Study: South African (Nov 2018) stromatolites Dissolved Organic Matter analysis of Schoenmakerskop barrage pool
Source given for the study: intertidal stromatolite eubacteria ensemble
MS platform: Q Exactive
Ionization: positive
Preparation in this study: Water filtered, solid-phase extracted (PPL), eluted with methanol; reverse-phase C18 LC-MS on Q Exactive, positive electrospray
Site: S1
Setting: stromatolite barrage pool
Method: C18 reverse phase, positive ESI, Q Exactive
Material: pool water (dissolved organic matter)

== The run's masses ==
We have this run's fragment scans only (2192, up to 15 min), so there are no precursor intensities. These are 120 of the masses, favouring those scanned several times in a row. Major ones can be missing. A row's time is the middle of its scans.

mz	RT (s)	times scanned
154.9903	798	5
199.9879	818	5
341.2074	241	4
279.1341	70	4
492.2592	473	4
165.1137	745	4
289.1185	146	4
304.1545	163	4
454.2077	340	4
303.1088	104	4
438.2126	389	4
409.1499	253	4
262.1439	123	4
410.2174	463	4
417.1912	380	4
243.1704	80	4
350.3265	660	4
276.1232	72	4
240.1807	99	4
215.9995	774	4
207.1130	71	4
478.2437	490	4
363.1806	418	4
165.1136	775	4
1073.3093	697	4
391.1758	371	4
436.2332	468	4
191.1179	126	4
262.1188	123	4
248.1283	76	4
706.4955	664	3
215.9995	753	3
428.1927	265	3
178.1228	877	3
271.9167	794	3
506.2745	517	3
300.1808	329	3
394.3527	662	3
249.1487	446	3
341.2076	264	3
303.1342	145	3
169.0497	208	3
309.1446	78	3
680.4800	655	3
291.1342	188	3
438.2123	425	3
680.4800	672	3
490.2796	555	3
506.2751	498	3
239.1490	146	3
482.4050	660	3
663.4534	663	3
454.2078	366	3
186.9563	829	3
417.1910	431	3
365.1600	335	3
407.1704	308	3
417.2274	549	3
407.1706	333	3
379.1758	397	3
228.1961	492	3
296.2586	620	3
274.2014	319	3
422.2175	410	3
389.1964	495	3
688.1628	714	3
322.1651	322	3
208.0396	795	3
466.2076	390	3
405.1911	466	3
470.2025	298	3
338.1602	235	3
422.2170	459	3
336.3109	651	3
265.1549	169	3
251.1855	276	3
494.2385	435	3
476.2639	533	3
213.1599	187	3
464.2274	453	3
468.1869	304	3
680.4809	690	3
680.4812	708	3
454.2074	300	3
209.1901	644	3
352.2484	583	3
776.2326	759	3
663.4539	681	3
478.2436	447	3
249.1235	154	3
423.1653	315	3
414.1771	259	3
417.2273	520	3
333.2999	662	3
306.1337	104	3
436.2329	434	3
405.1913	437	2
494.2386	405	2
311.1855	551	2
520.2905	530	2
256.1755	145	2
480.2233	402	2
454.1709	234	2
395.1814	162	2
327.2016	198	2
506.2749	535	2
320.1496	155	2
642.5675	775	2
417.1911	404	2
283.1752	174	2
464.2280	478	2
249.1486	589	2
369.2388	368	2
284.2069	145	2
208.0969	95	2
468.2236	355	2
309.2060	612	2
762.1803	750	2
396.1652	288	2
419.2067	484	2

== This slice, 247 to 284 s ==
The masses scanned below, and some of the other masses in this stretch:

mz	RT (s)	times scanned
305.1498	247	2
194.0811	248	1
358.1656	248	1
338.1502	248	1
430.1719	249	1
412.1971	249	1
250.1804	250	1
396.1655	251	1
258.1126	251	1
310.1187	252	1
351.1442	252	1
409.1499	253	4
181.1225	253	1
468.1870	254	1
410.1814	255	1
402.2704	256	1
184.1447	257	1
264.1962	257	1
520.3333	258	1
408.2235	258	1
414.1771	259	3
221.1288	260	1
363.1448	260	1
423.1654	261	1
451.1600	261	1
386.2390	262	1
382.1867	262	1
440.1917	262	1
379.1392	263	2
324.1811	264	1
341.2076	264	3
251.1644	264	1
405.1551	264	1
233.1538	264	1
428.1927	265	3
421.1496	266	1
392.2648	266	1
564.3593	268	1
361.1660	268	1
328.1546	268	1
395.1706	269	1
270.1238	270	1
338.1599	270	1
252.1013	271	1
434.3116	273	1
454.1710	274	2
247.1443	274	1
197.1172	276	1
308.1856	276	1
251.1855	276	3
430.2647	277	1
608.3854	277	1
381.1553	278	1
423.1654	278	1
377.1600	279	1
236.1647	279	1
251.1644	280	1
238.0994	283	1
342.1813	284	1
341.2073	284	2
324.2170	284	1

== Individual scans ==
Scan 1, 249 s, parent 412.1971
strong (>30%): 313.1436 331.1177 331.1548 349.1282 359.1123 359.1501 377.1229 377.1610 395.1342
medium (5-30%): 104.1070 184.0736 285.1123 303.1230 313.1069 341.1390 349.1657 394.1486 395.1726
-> The ion is C20H30NO8+.
Peak assignments:
- 359.1501 C20H23O6+ loss of 2 H2O + NH3
- 349.1657 C19H25O6+ loss of CH5NO2
- 349.1282 C18H21O7+
- 341.1390 C20H21O5+
- 331.1548 C19H23O5+
- 331.1177 C18H19O6+
- 313.1436 C19H21O4+
- 313.1069 C18H17O5+
- 303.1230 C17H19O5+
- 285.1123 C17H17O4+

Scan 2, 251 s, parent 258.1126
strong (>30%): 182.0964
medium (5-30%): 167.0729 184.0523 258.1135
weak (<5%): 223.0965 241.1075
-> C15H16NO3+; most likely C15H15NO3 as [M+H]+. No structure assigned.
Possible structures for C15H15NO3 [M+H]+ (probability):
- 2-(1-phenyl-1-pyridin-2-ylethoxy)acetic acid, CC(OCC(=O)O)(c1ccccc1)c1ccccn1: 13%
- other: 87%
Peak assignments:
- 258.1135 precursor
- 182.0964 C13H12N+ loss of C2H4O3
- 167.0729 C12H9N+•

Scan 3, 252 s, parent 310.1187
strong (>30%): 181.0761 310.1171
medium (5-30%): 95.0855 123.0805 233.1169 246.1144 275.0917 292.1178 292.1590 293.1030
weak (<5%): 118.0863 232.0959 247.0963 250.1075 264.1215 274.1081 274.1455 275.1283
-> Losses from the precursor: C5H7NO3 to 181.0761. By mass alone: 123.0805 C8H11O+, 118.0863 C5H12NO2+, 95.0855 C7H11+. Tentative formulas, best first: C17H16N3O3+ 0.11. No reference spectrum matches.

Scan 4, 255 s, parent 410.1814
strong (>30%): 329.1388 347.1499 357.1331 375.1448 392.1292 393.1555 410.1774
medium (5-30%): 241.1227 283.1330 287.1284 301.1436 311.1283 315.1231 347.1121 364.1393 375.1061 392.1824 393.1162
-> Losses from the precursor: NH3 to 393.1555, H2O + NH3 to 375.1448, C2H6O to 364.1393. Tentative formulas, best first: C20H28NO8+ 0.83. Top candidate: [M+NH4]+ of C20H24O8. Assuming C20H28NO8+: fragment formulas: 393.1555 C20H25O8+, 375.1448 C20H23O7+, 364.1393 C18H22NO7+, 357.1331 C20H21O6+, 347.1499 C19H23O6+, 347.1121 C18H19O7+, 329.1388 C19H21O5+, 315.1231 C18H19O5+, 311.1283 C19H19O4+, 301.1436 C18H21O4+, 287.1284 C17H19O4+, 283.1330 C18H19O3+, 241.1227 C16H17O2+. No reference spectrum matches.

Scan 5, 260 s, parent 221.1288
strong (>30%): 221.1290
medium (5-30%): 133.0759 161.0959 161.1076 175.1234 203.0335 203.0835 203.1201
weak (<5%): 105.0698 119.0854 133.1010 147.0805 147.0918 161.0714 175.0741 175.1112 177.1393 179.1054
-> Ion formula probably C12H17N2O2+. This spectrum alone may not be enough to confirm it.
Peak assignments:
- 221.1290 precursor
- 177.1393 C11H17N2+ loss of CO2
- 175.1234 C11H15N2+ loss of CH2O2
- 161.1076 C10H13N2+ loss of C2H4O2
- 161.0959 C11H13O+ loss of CH4N2O
- 161.0714 C9H9N2O+ loss of C3H8O
- 147.0918 C9H11N2+ loss of C3H6O2
- 147.0805 C10H11O+ loss of C2H6N2O
- 133.1010 C10H13+ loss of C2H4N2O2
- 133.0759 C8H9N2+ loss of C4H8O2
- 119.0854 C9H11+ loss of C3H6N2O2
- 105.0698 C8H9+ loss of C4H8N2O2

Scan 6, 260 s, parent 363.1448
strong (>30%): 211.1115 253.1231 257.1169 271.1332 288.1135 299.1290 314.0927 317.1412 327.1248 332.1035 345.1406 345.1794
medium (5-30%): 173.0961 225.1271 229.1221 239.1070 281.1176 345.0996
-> Losses from the precursor: CH5N to 332.1035, CH2O2 + H2O to 299.1290, C2H5NO2 to 288.1135. No formula scored well. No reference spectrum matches.

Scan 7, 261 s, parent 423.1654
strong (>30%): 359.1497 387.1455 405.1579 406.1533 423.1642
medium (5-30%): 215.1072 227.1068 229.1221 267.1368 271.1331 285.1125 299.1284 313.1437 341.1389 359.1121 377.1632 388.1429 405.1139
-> C21H27O9+; most likely C21H26O9 as [M+H]+. No structure assigned.
Peak assignments:
- 423.1642 precursor
- 359.1497 C20H23O6+ loss of CH2O2 + H2O
- 359.1121 C19H19O7+
- 341.1389 C20H21O5+
- 313.1437 C19H21O4+ loss of C2H6O5
- 299.1284 C18H19O4+ loss of C3H8O5
- 285.1125 C17H17O4+ loss of C4H10O5
- 271.1331 C17H19O3+ loss of C4H8O6
- 229.1221 C15H17O2+ loss of C6H10O7
- 227.1068 C15H15O2+ loss of C6H12O7
- 215.1072 C14H15O2+

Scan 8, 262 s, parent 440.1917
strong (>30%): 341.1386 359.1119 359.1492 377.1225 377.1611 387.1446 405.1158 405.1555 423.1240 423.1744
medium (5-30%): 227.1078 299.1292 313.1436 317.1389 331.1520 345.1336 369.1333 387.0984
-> C21H30NO9+; most likely C21H26O9 as [M+NH4]+. No structure assigned.
Peak assignments:
- 405.1555 C21H25O8+ loss of H2O + NH3
- 387.1446 C21H23O7+ loss of 2 H2O + NH3
- 377.1225 C19H21O8+
- 369.1333 C21H21O6+
- 359.1492 C20H23O6+
- 359.1119 C19H19O7+
- 345.1336 C19H21O6+
- 341.1386 C20H21O5+
- 317.1389 C18H21O5+ loss of C3H9NO4
- 313.1436 C19H21O4+

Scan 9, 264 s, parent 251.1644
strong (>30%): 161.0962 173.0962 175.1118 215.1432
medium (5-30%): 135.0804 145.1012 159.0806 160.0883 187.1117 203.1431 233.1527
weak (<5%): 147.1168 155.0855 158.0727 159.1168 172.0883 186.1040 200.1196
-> The ion is C15H23O3+.
Peak assignments:
- 233.1527 C15H21O2+ loss of H2O
- 215.1432 C15H19O+ loss of 2 H2O
- 203.1431 C14H19O+ loss of CH4O2
- 187.1117 C13H15O+
- 175.1118 C12H15O+ loss of C3H8O2
- 173.0962 C12H13O+
- 161.0962 C11H13O+ loss of C4H10O2
- 145.1012 C11H13+ loss of C4H10O3
- 135.0804 C9H11O+ loss of C6H12O2

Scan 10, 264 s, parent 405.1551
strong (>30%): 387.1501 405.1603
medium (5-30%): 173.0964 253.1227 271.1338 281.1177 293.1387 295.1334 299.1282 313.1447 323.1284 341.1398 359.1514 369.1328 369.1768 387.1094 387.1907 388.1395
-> Appears at about the same time as scan 7, and together they fit one molecule, C21H26O9, as [M+H]+ there and [M+H-H2O]+ here. Going by this scan only: Losses from the precursor: 2 H2O to 369.1328, CH2O2 + H2O to 341.1398. No formula scored well. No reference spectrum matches.

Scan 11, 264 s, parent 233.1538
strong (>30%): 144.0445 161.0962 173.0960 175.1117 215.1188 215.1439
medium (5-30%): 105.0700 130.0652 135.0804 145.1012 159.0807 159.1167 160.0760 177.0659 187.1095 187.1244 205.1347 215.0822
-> The ion is C15H21O2+.
Peak assignments:
- 215.1439 C15H19O+ loss of H2O
- 175.1117 C12H15O+ loss of C3H6O
- 173.0960 C12H13O+ loss of C3H8O
- 161.0962 C11H13O+ loss of C4H8O
- 159.1167 C12H15+ loss of C3H6O2
- 159.0807 C11H11O+ loss of C4H10O
- 145.1012 C11H13+ loss of C4H8O2
- 135.0804 C9H11O+ loss of C6H10O
- 105.0700 C8H9+ loss of C7H12O2

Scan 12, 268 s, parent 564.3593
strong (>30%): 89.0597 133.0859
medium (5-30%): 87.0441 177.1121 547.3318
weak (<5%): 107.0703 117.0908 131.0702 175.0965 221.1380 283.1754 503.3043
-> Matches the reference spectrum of dodecaethylene glycol. Formula C24H50O13, ion [M+NH4]+, structure OCCOCCOCCOCCOCCOCCOCCOCCOCCOCCOCCOCCO.
Peak assignments:
- 547.3318 C24H51O13+ loss of NH3
- 221.1380 C10H21O5+ from *CCOCCOCCOCCOCCO
- 177.1121 C8H17O4+ from *CCOCCOCCOCCO
- 175.0965 C8H15O4+
- 133.0859 C6H13O3+ from *CCOCCOCCO
- 131.0702 C6H11O3+
- 117.0908 C6H13O2+
- 89.0597 C4H9O2+ from *CCOCCO
- 87.0441 C4H7O2+

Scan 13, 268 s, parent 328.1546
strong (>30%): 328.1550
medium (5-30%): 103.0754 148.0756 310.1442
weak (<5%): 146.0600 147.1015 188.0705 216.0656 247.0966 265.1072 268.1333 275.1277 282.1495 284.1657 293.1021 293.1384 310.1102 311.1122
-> The ion is C19H22NO4+.
Peak assignments:
- 328.1550 precursor
- 310.1442 C19H20NO3+ loss of H2O
- 282.1495 C18H20NO2+ loss of CH2O2
- 275.1277 C16H19O4+ loss of C3H3N
- 268.1333 C17H18NO2+ loss of C2H4O2
- 247.0966 C14H15O4+ loss of C5H7N
- 216.0656 C12H10NO3+ loss of C7H12O
- 188.0705 C11H10NO2+ loss of C8H12O2
- 148.0756 C9H10NO+ loss of C10H12O3
- 147.1015 C7H15O3+ loss of C12H7NO
- 146.0600 C9H8NO+ loss of C10H14O3
- 103.0754 C5H11O2+

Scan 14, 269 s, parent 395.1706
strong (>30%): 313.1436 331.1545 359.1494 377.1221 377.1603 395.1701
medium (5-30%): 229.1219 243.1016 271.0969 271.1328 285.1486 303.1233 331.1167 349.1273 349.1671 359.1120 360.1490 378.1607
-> C20H27O8+; most likely C20H26O8 as [M+H]+. No structure assigned.
Peak assignments:
- 395.1701 precursor
- 377.1603 C20H25O7+ loss of H2O
- 359.1494 C20H23O6+ loss of 2 H2O
- 349.1273 C18H21O7+ loss of C2H6O
- 331.1545 C19H23O5+ loss of CH2O2 + H2O
- 331.1167 C18H19O6+
- 313.1436 C19H21O4+
- 303.1233 C17H19O5+ loss of C3H8O3
- 285.1486 C18H21O3+ loss of C2H6O5
- 271.1328 C17H19O3+ loss of C3H8O5
- 243.1016 C15H15O3+ loss of C5H12O5
- 229.1219 C15H17O2+ loss of C5H10O6

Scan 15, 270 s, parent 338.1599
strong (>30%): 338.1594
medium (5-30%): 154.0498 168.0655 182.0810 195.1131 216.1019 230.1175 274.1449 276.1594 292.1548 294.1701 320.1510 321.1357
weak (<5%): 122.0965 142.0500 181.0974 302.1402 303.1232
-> C17H24NO6+; most likely C17H23NO6 as [M+H]+. No structure assigned.
Peak assignments:
- 338.1594 precursor
- 303.1232 C17H19O5+ loss of H2O + NH3
- 294.1701 C16H24NO4+ loss of CO2
- 292.1548 C16H22NO4+ loss of CH2O2
- 276.1594 C16H22NO3+ loss of CH2O3
- 230.1175 C14H16NO2+ loss of C3H8O4
- 216.1019 C13H14NO2+ loss of C4H10O4
- 182.0810 C9H12NO3+ loss of C8H12O3
- 168.0655 C8H10NO3+ loss of C9H14O3
- 154.0498 C7H8NO3+ loss of C10H16O3
- 142.0500 C6H8NO3+ loss of C11H16O3
- 122.0965 C8H12N+

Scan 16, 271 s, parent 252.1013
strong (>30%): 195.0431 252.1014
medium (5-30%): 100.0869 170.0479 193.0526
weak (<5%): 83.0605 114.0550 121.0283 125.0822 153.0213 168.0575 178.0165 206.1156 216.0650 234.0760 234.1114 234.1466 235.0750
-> Tentative: Cycloguanil (C11H14ClN5, [M+H]+), CC1(C)N=C(N)N=C(N)N1c1ccc(Cl)cc1, or a close isomer.
Peak assignments:
- 252.1014 precursor
- 235.0750 C11H12ClN4+ loss of NH3
- 195.0431 C8H8ClN4+ loss of C3H7N
- 193.0526 C10H10ClN2+ loss of CH5N3
- 178.0165 C8H5ClN3+ loss of C3H10N2
- 170.0479 C7H9ClN3+ loss of C4H6N2
- 168.0575 C9H11ClN+ loss of C2H4N4
- 153.0213 C7H6ClN2+ loss of C4H9N3
- 125.0822 C5H9N4+ loss of C6H6ClN
- 100.0869 C4H10N3+ loss of C7H5ClN2
- 83.0605 C4H7N2+ loss of C7H8ClN3

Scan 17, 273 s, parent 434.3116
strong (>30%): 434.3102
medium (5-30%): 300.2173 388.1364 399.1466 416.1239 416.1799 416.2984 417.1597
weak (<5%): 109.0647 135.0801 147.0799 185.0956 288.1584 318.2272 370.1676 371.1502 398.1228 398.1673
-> Ion formula probably C22H44NO7+.

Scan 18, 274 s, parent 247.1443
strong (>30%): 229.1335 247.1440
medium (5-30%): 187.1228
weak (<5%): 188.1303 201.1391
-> The ion is C14H19N2O2+. Class: Benzimidazoles.
Peak assignments:
- 247.1440 precursor
- 229.1335 C14H17N2O+ loss of H2O
- 201.1391 C13H17N2+ loss of CH2O2
- 187.1228 C12H15N2+ loss of C2H4O2

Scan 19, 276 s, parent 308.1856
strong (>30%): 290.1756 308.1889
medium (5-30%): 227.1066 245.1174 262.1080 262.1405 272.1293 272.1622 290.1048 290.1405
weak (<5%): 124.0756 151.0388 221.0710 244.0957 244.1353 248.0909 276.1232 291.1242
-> Losses from the precursor: H2O to 290.1756. By mass alone: 124.0756 C7H10NO+. No formula scored well. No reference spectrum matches.

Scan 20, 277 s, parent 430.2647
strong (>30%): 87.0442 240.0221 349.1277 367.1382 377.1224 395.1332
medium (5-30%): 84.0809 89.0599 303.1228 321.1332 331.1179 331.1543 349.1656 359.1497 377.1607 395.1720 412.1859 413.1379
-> C18H40NO10+; most likely C18H36O10 as [M+NH4]+. No structure assigned. Some main peaks are unassigned, so the spectrum may be mixed.

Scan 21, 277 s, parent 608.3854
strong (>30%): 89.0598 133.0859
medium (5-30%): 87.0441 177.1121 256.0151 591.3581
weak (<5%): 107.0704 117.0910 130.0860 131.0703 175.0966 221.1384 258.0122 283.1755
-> Tentative: HO-PEG13-OH (C26H54O14, [M+NH4]+), OCCOCCOCCOCCOCCOCCOCCOCCOCCOCCOCCOCCOCCO, or a close isomer.
Peak assignments:
- 221.1384 C10H21O5+
- 177.1121 C8H17O4+
- 133.0859 C6H13O3+
- 117.0910 C6H13O2+
- 89.0598 C4H9O2+
- 87.0441 C4H7O2+

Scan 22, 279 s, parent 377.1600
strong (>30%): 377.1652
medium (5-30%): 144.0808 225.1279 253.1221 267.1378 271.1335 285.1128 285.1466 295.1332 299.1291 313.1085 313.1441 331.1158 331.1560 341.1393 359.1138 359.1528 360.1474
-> Losses from the precursor: 2 H2O to 341.1393, CH2O2 + H2O to 313.1441. By mass alone: 144.0808 C10H10N+. No formula scored well. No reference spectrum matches.

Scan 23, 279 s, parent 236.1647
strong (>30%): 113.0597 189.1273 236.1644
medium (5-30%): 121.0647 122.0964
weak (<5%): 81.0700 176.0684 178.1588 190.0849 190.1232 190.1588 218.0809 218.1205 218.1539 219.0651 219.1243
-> C14H22NO2+; most likely C14H21NO2 as [M+H]+. No structure assigned.
Possible structures for C14H21NO2 [M+H]+ (probability):
- N-Bisdesmethyl Tramadol, COc1cccc(C2(O)CCCCC2CN)c1: 33%
- other: 67%
Peak assignments:
- 236.1644 precursor
- 218.1539 C14H20NO+ loss of H2O
- 189.1273 C13H17O+ loss of CH5NO
- 122.0964 C8H12N+ loss of C6H10O2
- 121.0647 C8H9O+ loss of C6H13NO
- 113.0597 C6H9O2+ loss of C8H13N

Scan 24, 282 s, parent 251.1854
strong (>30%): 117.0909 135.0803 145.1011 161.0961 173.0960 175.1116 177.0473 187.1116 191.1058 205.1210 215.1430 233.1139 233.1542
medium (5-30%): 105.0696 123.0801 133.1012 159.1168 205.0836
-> The ion is C12H27O5+. A better scan would help confirm this.

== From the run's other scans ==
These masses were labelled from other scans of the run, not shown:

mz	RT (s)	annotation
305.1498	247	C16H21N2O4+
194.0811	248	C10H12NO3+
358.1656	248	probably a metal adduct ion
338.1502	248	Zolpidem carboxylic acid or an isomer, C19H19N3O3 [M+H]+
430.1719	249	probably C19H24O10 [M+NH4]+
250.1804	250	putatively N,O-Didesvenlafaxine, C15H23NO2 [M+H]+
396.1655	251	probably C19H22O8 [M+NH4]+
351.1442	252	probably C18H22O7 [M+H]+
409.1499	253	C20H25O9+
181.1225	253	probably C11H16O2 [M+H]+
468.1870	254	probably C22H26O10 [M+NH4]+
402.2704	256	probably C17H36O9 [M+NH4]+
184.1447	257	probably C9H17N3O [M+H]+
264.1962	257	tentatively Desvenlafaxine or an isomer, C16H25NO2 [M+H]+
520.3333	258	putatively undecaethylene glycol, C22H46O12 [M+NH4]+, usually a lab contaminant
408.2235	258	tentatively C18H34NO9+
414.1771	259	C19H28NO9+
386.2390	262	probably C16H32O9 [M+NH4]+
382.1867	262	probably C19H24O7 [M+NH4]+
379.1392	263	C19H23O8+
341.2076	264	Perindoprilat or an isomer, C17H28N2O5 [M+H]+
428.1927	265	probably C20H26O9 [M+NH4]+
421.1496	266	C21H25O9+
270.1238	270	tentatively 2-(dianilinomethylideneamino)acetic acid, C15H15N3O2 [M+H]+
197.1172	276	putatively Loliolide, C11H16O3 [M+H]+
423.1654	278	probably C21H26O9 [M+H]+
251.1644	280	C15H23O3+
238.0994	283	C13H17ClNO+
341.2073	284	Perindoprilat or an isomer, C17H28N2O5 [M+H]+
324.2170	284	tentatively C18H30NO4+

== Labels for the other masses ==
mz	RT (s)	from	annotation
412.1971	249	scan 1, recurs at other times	C20H30NO8+ (perhaps background, or a peak's tail)
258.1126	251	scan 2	probably C15H15NO3 [M+H]+
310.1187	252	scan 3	unknown
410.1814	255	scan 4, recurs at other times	unknown (perhaps background, or a peak's tail)
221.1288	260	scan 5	tentatively C12H17N2O2+
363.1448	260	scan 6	unknown
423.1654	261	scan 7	probably C21H26O9 [M+H]+
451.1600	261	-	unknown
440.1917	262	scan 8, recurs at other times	probably C21H26O9 [M+NH4]+ (perhaps background, or a peak's tail)
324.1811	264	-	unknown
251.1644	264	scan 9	C15H23O3+
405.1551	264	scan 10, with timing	probably [M+H-H2O]+ of the molecule that gives 423.1654 (C21H26O9)
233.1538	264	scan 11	C15H21O2+
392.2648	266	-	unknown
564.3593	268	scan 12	putatively dodecaethylene glycol, C24H50O13 [M+NH4]+, usually a lab contaminant
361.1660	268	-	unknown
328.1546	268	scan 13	C19H22NO4+
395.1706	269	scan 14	probably C20H26O8 [M+H]+
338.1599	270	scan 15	probably C17H23NO6 [M+H]+
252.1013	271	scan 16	tentatively Cycloguanil or an isomer, C11H14ClN5 [M+H]+
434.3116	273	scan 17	tentatively C22H44NO7+
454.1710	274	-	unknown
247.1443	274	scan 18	C14H19N2O2+
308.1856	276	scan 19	unknown
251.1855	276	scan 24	probably C12H27O5+
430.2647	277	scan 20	probably C18H36O10 [M+NH4]+ (the spectrum may be mixed)
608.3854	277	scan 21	tentatively HO-PEG13-OH or an isomer, C26H54O14 [M+NH4]+, usually a lab contaminant
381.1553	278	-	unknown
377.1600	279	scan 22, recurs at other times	unknown (perhaps background, or a peak's tail)
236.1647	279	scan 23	probably C14H21NO2 [M+H]+
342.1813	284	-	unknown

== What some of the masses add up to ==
- At 261 s, 2 masses probably come from one molecule, C21H26O9: 423.1654 [M+H]+ and 405.1551 [M+H-H2O]+.